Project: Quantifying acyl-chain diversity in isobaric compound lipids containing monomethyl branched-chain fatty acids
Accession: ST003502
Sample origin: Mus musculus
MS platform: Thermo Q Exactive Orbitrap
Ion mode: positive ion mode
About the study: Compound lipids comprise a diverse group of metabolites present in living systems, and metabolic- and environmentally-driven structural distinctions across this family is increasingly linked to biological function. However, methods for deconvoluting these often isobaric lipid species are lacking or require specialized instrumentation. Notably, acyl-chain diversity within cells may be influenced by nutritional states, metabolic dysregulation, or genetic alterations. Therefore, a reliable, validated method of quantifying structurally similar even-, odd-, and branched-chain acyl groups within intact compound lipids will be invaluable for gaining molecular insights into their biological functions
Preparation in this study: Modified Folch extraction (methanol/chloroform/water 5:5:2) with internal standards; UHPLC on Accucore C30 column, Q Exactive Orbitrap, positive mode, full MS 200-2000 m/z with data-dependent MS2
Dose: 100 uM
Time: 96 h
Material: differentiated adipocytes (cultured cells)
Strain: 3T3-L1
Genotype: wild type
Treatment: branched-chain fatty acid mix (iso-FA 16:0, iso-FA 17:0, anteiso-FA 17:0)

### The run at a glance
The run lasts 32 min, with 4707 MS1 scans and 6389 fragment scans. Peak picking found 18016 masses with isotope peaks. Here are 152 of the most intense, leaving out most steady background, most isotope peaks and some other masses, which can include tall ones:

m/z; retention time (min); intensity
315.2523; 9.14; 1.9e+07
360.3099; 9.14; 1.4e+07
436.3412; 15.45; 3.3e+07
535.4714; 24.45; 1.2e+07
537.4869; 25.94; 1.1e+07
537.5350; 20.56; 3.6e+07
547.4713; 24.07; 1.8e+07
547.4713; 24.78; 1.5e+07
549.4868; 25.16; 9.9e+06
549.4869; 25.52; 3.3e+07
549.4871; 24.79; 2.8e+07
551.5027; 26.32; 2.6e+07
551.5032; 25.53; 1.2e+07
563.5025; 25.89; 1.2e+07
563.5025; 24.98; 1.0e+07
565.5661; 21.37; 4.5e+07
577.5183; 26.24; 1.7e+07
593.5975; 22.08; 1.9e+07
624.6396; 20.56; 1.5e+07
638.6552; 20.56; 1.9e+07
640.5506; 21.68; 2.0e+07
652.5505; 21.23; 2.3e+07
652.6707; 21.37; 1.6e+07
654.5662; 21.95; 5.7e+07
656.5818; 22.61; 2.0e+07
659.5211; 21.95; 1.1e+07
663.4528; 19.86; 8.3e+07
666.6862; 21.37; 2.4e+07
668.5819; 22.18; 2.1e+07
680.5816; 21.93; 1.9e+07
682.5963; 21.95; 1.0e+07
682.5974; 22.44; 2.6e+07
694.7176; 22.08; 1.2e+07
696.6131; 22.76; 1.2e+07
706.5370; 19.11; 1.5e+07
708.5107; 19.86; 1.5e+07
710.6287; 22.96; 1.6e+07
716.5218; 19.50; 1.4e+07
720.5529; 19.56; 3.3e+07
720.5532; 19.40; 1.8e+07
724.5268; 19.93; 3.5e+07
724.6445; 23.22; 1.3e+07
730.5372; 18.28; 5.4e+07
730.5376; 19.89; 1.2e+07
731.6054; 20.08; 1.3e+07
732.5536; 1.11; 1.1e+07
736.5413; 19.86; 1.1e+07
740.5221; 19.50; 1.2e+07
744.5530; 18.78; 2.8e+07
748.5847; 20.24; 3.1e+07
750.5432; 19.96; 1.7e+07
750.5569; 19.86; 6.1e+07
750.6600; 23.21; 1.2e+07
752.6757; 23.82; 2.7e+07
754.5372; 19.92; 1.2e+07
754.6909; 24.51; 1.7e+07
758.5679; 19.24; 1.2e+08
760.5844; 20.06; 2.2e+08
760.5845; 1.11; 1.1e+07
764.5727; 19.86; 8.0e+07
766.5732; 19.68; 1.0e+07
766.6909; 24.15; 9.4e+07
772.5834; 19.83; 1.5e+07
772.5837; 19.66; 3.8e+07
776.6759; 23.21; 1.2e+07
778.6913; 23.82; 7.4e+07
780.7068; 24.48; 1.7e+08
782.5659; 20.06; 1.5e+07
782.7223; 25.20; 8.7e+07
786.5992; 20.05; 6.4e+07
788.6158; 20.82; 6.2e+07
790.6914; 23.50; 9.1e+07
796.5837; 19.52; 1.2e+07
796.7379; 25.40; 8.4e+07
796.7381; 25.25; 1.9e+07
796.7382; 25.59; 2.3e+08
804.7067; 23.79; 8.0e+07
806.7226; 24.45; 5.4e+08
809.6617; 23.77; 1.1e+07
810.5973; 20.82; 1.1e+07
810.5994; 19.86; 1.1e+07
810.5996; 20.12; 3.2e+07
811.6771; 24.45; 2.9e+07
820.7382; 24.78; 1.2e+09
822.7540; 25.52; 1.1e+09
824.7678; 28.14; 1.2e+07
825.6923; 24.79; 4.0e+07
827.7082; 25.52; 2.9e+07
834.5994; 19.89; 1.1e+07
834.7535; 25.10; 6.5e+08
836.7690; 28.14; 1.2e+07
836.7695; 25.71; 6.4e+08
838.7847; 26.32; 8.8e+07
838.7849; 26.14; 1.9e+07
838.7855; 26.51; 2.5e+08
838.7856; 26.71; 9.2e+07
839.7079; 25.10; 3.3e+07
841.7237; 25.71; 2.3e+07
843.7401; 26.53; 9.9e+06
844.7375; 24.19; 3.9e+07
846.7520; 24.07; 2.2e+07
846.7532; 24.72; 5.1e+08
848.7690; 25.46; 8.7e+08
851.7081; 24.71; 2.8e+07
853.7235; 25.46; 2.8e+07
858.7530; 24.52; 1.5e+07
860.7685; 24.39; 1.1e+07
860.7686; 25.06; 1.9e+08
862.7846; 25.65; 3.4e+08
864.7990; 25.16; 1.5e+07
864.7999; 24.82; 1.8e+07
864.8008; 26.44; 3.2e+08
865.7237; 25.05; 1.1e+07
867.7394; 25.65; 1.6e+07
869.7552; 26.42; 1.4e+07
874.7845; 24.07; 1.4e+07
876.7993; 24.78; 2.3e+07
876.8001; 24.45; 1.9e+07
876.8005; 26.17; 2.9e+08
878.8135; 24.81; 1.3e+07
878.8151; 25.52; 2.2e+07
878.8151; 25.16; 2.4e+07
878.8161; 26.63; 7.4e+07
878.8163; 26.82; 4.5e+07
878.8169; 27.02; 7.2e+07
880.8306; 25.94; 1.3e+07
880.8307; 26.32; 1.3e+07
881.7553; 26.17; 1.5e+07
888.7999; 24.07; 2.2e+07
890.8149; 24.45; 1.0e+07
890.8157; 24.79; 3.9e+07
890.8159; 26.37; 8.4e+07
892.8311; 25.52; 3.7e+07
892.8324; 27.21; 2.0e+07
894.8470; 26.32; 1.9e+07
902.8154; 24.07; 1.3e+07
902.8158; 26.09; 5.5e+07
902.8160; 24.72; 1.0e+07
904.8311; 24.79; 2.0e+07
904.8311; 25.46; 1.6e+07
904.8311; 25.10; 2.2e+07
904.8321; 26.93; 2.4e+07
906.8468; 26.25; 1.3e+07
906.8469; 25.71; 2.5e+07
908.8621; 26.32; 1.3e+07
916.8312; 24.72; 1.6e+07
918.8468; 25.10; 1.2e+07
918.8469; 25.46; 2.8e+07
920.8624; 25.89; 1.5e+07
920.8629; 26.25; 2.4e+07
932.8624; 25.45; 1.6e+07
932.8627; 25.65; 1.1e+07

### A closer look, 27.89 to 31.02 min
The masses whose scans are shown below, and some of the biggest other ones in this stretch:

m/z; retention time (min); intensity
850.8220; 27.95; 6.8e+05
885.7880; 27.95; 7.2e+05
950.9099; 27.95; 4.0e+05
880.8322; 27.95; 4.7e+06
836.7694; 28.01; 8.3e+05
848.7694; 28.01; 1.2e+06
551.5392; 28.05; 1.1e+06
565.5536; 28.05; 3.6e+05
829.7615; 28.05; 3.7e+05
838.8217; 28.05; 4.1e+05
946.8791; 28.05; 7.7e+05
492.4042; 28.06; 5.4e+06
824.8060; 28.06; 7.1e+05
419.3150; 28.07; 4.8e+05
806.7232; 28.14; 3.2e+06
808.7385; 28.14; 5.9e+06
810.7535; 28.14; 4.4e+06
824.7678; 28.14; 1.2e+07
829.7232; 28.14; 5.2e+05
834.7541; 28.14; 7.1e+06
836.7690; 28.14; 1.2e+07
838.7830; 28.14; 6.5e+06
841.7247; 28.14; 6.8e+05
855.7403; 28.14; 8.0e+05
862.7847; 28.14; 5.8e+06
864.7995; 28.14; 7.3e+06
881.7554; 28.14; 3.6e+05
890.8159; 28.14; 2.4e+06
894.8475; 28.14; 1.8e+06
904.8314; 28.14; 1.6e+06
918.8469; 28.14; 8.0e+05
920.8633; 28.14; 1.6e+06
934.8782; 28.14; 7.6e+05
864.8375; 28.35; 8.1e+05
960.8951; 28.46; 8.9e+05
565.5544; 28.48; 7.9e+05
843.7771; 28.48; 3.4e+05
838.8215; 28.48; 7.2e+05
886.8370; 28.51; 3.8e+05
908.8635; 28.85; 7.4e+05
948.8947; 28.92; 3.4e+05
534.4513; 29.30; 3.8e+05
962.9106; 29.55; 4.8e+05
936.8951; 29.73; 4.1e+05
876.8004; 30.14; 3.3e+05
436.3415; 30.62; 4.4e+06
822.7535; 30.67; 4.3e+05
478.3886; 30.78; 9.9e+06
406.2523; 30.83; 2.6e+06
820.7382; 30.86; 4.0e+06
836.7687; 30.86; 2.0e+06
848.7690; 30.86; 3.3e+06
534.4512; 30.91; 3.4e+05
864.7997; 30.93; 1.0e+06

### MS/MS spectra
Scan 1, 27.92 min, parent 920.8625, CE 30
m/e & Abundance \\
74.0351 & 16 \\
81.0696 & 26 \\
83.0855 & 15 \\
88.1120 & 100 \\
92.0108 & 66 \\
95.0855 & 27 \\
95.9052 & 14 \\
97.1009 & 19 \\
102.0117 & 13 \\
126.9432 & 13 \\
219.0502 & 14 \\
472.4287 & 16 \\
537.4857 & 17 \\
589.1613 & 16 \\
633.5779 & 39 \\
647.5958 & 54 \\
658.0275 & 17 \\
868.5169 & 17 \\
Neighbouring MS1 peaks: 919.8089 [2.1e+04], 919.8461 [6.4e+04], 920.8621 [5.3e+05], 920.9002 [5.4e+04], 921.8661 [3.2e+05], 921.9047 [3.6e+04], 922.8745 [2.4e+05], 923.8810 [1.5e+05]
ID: Composition C58H114NO6+; not identified further. Estimated probability 0.98. Likely class: Glycerolipids.

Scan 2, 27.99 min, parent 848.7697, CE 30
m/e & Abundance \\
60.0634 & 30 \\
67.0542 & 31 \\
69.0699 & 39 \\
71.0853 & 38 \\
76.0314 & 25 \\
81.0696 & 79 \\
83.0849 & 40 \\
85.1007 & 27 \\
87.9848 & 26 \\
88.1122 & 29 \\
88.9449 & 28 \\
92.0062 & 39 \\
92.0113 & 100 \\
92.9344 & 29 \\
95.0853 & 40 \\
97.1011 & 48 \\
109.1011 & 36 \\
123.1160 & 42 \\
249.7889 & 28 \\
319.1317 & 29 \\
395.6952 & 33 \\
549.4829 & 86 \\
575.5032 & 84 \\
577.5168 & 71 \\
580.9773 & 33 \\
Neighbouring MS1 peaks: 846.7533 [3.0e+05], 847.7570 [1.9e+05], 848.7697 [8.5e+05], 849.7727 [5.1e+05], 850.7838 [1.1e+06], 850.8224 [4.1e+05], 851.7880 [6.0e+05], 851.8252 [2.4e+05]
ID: Composition C53H102NO6+; not identified further. Estimated probability 1.00.

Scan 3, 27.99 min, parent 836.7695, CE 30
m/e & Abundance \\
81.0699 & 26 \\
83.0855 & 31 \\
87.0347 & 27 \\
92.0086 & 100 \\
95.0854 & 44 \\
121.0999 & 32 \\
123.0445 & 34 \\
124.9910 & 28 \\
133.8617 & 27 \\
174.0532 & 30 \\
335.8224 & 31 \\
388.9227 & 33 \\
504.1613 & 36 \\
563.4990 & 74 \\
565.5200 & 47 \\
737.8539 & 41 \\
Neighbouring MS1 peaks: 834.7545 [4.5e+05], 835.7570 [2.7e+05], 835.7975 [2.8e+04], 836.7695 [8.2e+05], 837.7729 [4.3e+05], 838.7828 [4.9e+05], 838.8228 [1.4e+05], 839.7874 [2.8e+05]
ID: Best ion formula, uncertain: C52H102NO6+. Much of the strong signal is not assigned to this ion.

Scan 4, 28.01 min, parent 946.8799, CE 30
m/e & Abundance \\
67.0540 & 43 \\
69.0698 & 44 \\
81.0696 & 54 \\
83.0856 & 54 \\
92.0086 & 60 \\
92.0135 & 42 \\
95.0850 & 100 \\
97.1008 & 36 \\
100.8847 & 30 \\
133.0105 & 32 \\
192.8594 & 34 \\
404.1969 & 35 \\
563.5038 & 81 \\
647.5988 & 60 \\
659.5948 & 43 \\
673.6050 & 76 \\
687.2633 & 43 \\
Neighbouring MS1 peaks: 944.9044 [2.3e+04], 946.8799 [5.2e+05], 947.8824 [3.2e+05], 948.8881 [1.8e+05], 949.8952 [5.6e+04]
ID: Best ion formula, uncertain: C60H116NO6+. Estimated probability 0.82.

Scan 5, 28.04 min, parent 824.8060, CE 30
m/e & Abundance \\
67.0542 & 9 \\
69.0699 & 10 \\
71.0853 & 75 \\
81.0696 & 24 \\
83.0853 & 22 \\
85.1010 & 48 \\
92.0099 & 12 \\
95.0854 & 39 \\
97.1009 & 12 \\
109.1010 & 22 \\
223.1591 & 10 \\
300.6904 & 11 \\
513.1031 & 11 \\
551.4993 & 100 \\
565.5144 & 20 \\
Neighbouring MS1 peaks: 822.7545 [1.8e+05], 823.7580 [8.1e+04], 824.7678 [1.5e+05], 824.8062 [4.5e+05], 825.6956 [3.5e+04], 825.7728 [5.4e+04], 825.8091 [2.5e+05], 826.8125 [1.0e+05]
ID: Best ion formula, uncertain: C52H106NO5+. Estimated probability 0.75.

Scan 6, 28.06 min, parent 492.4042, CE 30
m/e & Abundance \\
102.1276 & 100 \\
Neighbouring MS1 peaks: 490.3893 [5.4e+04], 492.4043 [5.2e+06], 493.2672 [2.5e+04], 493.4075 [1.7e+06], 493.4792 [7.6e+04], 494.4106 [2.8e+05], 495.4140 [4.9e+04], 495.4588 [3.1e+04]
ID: Best ion formula, uncertain: C30H54NO4+. Estimated probability 0.81.

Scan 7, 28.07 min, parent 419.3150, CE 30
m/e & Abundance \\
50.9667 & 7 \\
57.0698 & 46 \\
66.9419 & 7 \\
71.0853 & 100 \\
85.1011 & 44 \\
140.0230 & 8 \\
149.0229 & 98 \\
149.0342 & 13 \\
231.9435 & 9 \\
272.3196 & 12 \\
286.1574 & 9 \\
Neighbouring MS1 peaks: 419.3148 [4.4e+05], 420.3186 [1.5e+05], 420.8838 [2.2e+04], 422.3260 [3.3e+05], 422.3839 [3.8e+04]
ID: C26H43O4+; most likely C26H42O4 as [M+H]+. No structure assigned. Estimated probability 0.96.

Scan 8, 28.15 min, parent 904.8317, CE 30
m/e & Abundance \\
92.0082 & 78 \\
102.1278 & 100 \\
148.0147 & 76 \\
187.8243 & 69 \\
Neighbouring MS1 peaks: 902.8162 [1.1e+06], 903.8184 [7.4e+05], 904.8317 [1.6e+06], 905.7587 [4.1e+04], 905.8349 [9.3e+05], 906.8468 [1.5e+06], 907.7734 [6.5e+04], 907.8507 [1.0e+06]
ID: Composition C57H110NO6+; not identified further. Estimated probability 0.97.

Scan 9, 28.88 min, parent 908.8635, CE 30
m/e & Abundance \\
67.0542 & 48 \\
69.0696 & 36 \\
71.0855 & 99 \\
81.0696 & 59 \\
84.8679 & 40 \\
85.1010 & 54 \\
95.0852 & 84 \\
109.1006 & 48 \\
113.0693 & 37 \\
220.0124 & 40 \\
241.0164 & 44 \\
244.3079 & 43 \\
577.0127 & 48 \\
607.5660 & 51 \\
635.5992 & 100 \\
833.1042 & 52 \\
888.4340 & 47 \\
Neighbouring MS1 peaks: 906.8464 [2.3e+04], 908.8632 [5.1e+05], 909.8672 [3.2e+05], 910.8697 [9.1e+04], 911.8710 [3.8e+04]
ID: [M+NH4]+ of TG 54:0, C57H110O6 (rule-based lipid annotation).

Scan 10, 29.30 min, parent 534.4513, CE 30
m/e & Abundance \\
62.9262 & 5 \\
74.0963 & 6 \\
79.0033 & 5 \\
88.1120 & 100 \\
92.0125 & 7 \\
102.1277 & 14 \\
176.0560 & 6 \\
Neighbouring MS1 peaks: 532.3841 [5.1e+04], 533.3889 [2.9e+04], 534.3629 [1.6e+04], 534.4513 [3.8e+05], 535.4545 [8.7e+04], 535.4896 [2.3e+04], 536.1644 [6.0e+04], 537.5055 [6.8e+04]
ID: Level 4: C33H60NO4+.

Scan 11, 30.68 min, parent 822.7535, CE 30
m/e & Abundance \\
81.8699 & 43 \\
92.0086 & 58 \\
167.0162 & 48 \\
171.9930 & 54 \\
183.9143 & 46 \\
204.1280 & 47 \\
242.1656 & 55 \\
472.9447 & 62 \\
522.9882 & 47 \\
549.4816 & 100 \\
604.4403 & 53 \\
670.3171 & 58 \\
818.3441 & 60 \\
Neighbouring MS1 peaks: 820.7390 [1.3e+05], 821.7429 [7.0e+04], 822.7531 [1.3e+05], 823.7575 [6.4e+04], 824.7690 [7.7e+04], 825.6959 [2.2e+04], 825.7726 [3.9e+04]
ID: Best ion formula, uncertain: C51H100NO6+. Much of the strong signal is not assigned to this ion.

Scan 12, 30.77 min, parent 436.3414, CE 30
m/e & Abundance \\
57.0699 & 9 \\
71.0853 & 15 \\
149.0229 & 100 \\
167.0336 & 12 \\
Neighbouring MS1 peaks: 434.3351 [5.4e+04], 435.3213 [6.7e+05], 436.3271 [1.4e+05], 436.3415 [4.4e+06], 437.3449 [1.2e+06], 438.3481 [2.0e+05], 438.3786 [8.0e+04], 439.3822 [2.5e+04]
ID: C26H46NO4+; most likely C26H42O4 as [M+NH4]+. No structure assigned. Estimated probability 0.92. Likely class: Benzene and substituted derivatives.
Possible structures for C26H42O4 [M+NH4]+ (probability): Dinonyl phthalate, CCCCCCCCCOC(=O)c1ccccc1C(=O)OCCCCCCCCC: 11%; Octyl decyl phthalate, CCCCCCCCCCOC(=O)c1ccccc1C(=O)OCCCCCCCC: 5%; 1-O-heptyl 2-O-undecyl benzene-1,2-dicarboxylate, CCCCCCCCCCCOC(=O)c1ccccc1C(=O)OCCCCCCC: 4%; bis(2-ethylheptyl) benzene-1,2-dicarboxylate, CCCCCC(CC)COC(=O)c1ccccc1C(=O)OCC(CC)CCCCC: 3%; other: 77%

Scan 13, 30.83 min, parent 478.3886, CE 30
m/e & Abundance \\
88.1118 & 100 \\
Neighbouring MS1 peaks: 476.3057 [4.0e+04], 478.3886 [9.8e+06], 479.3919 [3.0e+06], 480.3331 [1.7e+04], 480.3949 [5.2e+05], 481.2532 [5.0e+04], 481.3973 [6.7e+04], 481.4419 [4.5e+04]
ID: Best ion formula, uncertain: C29H52NO4+. Estimated probability 0.81.

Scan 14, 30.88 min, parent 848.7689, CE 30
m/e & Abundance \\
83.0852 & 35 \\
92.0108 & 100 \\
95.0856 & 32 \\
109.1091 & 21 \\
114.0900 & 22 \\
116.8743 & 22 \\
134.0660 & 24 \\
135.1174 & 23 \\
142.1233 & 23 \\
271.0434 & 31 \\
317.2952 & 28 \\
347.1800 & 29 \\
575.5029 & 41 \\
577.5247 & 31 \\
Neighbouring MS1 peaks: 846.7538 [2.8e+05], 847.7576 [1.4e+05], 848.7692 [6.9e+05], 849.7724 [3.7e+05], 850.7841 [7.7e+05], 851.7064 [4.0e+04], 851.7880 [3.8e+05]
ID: Composition C53H102NO6+; not identified further. Estimated probability 0.91.

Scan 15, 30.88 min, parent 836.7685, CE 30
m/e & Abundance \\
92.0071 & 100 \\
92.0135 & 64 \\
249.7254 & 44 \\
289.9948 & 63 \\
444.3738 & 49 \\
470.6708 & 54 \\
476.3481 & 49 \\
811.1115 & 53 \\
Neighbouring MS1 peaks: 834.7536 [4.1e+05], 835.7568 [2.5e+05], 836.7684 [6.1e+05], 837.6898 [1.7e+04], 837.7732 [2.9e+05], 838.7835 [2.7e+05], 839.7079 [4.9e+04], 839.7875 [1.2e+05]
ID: Best ion formula, uncertain: C52H102NO6+. A better scan would help confirm this. Much of the strong signal is not assigned to this ion.

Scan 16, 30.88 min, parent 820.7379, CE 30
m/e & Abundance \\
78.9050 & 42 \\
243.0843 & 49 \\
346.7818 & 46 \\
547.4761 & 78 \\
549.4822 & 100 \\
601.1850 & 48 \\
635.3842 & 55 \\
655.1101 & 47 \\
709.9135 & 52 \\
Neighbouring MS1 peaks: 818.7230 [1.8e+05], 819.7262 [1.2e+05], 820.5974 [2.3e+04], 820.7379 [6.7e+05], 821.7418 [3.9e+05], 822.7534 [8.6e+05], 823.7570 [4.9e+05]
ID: Best ion formula, uncertain: C51H98NO6+. Much of the strong signal is not assigned to this ion.

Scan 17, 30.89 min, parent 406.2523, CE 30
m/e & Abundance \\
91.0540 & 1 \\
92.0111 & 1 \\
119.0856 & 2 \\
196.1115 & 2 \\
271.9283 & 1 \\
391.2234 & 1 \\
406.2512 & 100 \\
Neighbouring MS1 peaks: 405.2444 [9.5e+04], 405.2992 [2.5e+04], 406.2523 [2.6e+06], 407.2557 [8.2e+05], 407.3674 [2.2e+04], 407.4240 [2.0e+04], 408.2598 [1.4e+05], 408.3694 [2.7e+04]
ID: Tentatively diAMS, CC(C)(c1ccccc1)c1ccc(Nc2ccc(C(C)(C)c3ccccc3)cc2)cc1 (C30H31N, [M+H]+). Estimated probability 0.68. Likely class: Benzene and substituted derivatives.
Possible structures for C30H31N [M+H]+ (probability): diAMS, CC(C)(c1ccccc1)c1ccc(Nc2ccc(C(C)(C)c3ccccc3)cc2)cc1: 68%; other: 32%

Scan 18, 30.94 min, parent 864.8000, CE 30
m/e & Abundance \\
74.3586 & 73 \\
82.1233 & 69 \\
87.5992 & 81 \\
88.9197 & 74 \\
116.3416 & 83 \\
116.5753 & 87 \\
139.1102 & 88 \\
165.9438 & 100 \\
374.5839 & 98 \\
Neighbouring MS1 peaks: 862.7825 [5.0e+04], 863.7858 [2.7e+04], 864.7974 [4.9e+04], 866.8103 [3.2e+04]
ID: Best ion formula, uncertain: C54H106NO6+. A better scan would help confirm this. Much of the strong signal is not assigned to this ion.

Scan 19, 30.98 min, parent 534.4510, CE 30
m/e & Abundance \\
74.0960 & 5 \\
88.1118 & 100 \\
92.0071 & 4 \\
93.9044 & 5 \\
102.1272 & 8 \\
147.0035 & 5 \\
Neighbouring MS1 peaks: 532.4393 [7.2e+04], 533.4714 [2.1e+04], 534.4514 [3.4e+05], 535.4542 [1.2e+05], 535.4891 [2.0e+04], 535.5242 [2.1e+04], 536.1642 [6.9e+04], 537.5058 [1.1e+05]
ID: Ranked ion formulas (unconfirmed): C33H60NO4+, score 0.90. By mass alone: 102.1272 C6H16N+, 88.1118 C5H14N+.

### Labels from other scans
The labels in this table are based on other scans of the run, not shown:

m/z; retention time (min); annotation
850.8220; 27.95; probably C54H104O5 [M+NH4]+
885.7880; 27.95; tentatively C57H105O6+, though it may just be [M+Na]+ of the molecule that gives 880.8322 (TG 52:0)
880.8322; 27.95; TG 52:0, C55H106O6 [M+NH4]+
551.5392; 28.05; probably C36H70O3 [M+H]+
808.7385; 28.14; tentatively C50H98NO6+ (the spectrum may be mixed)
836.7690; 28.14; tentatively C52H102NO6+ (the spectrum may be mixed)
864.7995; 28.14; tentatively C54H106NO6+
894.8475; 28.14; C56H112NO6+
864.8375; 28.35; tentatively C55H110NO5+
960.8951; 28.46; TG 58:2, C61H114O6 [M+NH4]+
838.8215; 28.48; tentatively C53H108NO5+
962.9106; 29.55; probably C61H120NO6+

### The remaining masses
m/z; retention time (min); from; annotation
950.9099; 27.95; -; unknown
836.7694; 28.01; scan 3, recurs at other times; tentatively C52H102NO6+ (the spectrum may be mixed) (perhaps background, or a peak's tail)
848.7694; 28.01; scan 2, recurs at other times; C53H102NO6+ (perhaps background, or a peak's tail)
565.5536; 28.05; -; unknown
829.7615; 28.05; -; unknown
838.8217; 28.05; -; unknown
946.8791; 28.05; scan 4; tentatively C60H116NO6+
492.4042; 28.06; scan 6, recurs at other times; tentatively C30H54NO4+ (perhaps background, or a peak's tail)
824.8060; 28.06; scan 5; tentatively C52H106NO5+
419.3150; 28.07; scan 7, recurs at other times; probably C26H42O4 [M+H]+ (perhaps background, or a peak's tail)
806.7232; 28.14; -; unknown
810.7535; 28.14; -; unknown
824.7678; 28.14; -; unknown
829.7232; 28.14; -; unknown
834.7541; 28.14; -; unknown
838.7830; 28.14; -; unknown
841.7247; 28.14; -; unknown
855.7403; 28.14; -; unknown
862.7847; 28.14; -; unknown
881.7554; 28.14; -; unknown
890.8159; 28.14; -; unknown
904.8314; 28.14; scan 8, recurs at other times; C57H110NO6+ (perhaps background, or a peak's tail)
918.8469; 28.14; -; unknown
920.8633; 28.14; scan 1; C58H114NO6+
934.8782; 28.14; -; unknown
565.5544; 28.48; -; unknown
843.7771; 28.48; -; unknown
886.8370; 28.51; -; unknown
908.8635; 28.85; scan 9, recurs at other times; TG 54:0, C57H110O6 [M+NH4]+ (perhaps background, or a peak's tail)
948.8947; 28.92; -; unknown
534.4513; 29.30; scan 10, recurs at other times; C33H60NO4+ (perhaps background, or a peak's tail)
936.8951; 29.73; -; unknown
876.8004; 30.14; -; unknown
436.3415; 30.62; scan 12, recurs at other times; probably C26H42O4 [M+NH4]+ (perhaps background, or a peak's tail)
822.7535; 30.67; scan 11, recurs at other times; tentatively C51H100NO6+ (the spectrum may be mixed) (perhaps background, or a peak's tail)
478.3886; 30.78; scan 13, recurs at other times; tentatively C29H52NO4+ (perhaps background, or a peak's tail)
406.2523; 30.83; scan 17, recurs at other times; tentatively diAMS, C30H31N [M+H]+, usually a lab contaminant (perhaps background, or a peak's tail)
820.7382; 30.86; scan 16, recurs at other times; tentatively C51H98NO6+ (the spectrum may be mixed) (perhaps background, or a peak's tail)
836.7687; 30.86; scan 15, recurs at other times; tentatively C52H102NO6+ (the spectrum may be mixed) (perhaps background, or a peak's tail)
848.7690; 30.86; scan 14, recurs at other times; C53H102NO6+ (perhaps background, or a peak's tail)
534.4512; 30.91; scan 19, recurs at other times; unknown (perhaps background, or a peak's tail)
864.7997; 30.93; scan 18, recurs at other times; tentatively C54H106NO6+ (the spectrum may be mixed) (perhaps background, or a peak's tail)